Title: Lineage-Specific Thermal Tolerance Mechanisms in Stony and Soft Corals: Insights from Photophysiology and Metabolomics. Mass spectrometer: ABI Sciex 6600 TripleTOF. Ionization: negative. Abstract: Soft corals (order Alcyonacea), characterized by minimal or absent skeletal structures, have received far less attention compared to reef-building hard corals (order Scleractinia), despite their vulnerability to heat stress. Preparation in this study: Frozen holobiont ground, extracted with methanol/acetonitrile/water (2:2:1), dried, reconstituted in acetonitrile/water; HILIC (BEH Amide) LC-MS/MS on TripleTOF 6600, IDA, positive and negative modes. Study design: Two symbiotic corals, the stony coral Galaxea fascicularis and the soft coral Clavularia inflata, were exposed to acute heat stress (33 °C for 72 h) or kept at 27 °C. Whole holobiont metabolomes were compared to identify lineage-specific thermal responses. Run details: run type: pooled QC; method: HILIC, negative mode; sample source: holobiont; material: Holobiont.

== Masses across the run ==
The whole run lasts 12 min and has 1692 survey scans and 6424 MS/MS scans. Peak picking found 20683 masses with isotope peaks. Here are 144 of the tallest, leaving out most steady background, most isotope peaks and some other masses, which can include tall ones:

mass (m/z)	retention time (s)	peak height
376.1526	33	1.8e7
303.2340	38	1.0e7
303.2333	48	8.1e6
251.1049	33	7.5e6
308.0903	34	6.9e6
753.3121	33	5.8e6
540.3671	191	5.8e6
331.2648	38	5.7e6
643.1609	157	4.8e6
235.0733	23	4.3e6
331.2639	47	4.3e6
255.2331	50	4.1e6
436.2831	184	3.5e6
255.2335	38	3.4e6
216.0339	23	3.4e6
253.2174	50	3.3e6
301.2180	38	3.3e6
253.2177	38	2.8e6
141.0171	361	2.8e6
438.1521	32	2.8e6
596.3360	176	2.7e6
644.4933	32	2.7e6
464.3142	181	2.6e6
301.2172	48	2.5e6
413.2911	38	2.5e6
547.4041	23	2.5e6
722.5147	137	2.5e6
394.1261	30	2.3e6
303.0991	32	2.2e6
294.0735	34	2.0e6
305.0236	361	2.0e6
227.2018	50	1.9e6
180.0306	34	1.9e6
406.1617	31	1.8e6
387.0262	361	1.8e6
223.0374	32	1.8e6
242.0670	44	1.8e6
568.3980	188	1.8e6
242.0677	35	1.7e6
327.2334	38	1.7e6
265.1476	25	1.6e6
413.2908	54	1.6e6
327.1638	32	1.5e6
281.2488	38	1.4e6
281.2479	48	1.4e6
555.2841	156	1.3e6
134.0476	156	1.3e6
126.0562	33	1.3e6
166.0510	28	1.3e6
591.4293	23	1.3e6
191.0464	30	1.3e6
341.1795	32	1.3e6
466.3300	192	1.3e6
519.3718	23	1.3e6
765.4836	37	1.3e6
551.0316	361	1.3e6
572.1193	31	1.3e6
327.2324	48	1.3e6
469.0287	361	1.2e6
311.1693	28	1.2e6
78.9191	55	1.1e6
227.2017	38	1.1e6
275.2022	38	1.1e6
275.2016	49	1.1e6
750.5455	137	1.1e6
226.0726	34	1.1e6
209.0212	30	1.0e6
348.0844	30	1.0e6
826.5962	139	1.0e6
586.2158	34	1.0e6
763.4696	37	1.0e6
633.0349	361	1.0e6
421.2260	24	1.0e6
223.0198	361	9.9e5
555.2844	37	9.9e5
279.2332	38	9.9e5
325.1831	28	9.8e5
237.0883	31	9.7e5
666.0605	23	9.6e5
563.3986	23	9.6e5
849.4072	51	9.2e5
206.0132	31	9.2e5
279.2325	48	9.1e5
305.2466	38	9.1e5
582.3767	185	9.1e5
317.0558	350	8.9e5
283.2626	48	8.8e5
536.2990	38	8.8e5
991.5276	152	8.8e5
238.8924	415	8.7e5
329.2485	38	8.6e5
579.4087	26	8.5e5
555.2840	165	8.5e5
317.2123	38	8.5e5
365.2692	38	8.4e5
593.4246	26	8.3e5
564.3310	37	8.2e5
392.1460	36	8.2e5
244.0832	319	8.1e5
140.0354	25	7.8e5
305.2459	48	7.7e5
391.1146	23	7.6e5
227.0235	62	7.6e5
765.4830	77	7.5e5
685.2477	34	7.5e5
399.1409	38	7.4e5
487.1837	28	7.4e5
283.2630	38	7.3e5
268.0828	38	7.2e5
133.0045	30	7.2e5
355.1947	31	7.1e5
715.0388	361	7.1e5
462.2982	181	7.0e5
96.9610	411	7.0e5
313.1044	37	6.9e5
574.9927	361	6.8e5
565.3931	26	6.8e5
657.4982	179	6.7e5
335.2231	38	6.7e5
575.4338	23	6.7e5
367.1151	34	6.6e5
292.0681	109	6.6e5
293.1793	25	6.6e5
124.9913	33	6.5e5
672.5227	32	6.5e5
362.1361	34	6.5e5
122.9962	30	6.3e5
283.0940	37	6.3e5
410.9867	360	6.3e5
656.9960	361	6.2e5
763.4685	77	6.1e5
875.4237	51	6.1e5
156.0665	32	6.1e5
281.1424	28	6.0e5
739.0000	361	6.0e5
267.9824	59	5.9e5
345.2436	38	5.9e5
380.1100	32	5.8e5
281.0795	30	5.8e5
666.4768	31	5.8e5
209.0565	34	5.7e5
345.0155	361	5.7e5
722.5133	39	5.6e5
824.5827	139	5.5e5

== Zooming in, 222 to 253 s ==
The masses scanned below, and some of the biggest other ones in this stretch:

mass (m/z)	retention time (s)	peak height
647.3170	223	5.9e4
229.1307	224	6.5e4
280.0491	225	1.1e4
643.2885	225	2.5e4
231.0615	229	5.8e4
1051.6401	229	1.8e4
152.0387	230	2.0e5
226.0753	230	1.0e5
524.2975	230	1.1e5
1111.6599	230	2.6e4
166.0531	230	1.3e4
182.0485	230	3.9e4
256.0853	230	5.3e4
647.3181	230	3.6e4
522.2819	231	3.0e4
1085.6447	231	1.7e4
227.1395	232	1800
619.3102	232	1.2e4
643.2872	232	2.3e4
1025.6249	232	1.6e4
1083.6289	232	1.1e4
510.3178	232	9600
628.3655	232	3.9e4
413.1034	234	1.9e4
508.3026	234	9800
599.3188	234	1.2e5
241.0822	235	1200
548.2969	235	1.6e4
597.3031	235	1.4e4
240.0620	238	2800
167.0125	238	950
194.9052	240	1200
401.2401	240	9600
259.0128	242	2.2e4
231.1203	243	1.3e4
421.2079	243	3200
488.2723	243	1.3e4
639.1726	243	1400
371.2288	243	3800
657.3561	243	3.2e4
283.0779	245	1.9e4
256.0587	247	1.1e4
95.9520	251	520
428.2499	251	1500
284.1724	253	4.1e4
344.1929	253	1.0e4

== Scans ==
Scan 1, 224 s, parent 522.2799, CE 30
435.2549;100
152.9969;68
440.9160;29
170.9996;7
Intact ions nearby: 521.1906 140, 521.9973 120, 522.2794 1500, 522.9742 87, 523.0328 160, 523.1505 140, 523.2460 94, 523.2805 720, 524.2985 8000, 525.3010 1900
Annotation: Composition C24H45NO9P-; not identified further.

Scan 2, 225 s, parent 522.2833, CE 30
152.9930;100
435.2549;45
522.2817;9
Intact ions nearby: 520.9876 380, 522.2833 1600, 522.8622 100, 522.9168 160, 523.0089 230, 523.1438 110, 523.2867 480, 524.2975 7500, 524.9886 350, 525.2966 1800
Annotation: Composition C24H45NO9P-; not identified further. This scan alone may not settle the call.

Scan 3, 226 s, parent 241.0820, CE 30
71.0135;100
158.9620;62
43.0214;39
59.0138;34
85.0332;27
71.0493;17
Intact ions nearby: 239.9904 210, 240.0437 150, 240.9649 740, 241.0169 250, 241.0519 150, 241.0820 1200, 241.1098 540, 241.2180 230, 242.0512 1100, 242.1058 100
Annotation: By mass alone: 71.0135 C3H3O2-, 59.0138 C2H3O2-. The spectrum may be mixed.

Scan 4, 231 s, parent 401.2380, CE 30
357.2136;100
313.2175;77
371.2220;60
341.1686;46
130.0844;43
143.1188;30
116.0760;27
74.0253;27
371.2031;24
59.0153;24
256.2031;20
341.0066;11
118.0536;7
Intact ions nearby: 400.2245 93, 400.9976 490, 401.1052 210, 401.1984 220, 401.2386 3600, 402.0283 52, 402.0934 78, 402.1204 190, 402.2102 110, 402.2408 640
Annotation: Likely formula C18H34N4O6 ([M-H]-, ion C18H33N4O6-). This scan alone may not settle the call. (p = 0.92).
Peaks:
74.0253 C2H4NO2-
143.1188 C7H15N2O-
256.2031 C13H26N3O2-
341.1686 C16H25N2O6- (loss of C2H8N2)
357.2136 C16H29N4O5- (loss of C2H4O)

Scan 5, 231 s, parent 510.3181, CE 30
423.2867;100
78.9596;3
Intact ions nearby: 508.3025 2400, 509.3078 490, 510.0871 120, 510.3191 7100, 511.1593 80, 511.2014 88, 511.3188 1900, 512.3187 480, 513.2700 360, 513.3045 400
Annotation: Likely the lipid LPS O-18:0 (C24H50NO8P, [M-H]-). (p = 0.72).
Peaks:
423.2867 C21H44O6P- (loss of C3H5NO2)

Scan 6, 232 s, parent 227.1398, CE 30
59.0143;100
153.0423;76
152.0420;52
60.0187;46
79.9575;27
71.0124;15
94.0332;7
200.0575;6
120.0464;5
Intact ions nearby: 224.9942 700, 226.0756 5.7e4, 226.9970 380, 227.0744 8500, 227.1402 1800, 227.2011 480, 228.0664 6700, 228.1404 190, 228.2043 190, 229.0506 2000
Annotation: By mass alone: 71.0124 C3H3O2-, 59.0143 C2H3O2-. The spectrum may be mixed.

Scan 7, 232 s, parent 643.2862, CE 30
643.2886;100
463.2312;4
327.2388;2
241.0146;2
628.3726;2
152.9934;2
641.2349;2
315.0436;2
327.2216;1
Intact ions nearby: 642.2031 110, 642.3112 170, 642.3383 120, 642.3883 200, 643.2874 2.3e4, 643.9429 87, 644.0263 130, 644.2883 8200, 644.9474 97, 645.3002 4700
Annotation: Likely the lipid LPI 22:6 (C31H49O12P, [M-H]-). (p = 0.83)

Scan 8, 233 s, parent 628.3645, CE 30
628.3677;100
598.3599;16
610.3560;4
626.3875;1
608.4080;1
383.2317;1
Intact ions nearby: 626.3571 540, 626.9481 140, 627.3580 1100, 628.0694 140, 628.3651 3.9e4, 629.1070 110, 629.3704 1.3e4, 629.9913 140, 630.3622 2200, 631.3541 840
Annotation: Neutral losses: H2O to 610.3560. Tentative formulas, best first: C32H54NO11-, score 0.40; C39H50NO6-, score 0.34.

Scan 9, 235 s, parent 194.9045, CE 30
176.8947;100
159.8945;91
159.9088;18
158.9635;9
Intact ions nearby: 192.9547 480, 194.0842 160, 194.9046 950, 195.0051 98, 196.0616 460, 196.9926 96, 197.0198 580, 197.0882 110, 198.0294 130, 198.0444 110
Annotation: Likely inorganic or metal-containing ion. This scan alone may not settle the call. (p = 0.78)

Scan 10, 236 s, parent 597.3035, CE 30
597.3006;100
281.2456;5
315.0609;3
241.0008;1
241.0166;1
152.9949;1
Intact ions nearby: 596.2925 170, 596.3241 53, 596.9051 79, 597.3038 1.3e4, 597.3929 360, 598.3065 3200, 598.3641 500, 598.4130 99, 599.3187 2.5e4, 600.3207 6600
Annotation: Likely formula C27H51O12P ([M-H]-, ion C27H50O12P-). (p = 0.82). Class: Glycerophospholipids.
Peaks:
152.9949 C3H6O5P-
281.2456 C18H33O2-
315.0609 C13H16O7P-
597.3006 precursor

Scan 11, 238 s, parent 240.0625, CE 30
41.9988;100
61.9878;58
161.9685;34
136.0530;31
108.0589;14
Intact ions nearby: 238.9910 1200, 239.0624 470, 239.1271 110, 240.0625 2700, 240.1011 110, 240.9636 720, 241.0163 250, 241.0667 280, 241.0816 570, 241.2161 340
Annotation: Best ion formula, uncertain: C9H10N3O5-. (p = 0.52).
Peaks:
41.9988 CNO-

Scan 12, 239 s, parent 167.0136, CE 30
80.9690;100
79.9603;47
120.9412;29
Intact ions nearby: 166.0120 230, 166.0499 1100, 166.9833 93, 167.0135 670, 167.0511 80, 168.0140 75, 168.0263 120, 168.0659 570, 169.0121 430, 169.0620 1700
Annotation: Best ion formula, uncertain: C3H7N2O4S-. Some main peaks are unassigned, so the spectrum may be mixed.

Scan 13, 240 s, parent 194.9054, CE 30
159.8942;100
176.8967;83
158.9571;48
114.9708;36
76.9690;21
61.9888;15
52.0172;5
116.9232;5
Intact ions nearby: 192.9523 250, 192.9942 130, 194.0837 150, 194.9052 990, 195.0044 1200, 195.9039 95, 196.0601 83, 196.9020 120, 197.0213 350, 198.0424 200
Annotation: Likely inorganic or metal-containing ion. (p = 0.80) The spectrum may be mixed.

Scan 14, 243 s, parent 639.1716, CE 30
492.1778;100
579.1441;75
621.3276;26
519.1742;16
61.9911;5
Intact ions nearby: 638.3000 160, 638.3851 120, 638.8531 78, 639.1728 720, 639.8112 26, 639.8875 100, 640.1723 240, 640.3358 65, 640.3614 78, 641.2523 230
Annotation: Best ion formula, uncertain: C32H31O14-. (p = 0.61).
Peaks:
579.1441 C30H27O12- (loss of C2H4O2)

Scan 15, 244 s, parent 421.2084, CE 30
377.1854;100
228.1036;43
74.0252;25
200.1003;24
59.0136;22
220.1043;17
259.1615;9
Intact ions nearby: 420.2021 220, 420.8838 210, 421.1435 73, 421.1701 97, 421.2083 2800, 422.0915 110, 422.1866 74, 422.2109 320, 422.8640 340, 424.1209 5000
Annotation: By mass alone: 74.0252 C2H4NO2-, 59.0136 C2H3O2-.

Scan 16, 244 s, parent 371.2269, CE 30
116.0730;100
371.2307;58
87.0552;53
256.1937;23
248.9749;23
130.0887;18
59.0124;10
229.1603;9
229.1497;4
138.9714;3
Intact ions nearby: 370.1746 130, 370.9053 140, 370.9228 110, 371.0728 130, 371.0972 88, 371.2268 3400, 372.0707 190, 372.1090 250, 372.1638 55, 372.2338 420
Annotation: By mass alone: 87.0552 C3H7N2O-, 59.0124 C2H3O2-.

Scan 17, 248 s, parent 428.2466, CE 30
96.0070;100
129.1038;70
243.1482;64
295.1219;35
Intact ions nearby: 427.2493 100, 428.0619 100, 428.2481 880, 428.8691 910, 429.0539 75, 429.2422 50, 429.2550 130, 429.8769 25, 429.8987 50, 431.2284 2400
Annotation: Best ion formula, uncertain: C21H39N3O2PS-. This scan alone may not settle the call.

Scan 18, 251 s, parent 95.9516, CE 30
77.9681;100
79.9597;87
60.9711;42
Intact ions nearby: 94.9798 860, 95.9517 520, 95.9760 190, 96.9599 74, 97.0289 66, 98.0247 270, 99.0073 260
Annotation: Likely inorganic or metal-containing ion. (p = 0.80)

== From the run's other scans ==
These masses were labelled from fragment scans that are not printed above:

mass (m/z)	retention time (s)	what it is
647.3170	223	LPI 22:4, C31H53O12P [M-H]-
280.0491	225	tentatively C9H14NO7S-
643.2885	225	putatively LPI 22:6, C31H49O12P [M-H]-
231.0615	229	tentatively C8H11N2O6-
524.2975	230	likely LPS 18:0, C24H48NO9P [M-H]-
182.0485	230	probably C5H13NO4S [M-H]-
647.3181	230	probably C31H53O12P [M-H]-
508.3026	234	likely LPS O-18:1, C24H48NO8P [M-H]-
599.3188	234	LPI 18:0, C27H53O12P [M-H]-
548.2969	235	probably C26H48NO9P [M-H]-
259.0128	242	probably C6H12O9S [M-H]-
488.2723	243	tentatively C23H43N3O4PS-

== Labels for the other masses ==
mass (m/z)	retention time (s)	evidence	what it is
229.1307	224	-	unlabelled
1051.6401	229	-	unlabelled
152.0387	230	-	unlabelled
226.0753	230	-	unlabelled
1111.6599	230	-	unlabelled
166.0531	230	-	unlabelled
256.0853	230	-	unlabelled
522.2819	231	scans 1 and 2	probably C24H45NO9P-
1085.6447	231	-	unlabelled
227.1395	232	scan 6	unlabelled
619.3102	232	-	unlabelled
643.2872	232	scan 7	likely LPI 22:6, C31H49O12P [M-H]-
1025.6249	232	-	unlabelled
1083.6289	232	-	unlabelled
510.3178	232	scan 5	likely LPS O-18:0, C24H50NO8P [M-H]-
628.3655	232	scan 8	unlabelled
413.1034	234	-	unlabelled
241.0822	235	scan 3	unlabelled
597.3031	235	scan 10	probably C27H51O12P [M-H]-
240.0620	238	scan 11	tentatively C9H10N3O5-
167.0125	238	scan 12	tentatively C3H7N2O4S- (the spectrum may be mixed)
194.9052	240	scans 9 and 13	probably an inorganic or metal-containing ion
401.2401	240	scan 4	probably C18H34N4O6 [M-H]-
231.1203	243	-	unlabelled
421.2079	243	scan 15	unlabelled
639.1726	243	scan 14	tentatively C32H31O14-
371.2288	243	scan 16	unlabelled
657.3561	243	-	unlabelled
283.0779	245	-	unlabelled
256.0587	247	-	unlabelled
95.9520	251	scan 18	probably an inorganic or metal-containing ion
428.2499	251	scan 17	tentatively C21H39N3O2PS-
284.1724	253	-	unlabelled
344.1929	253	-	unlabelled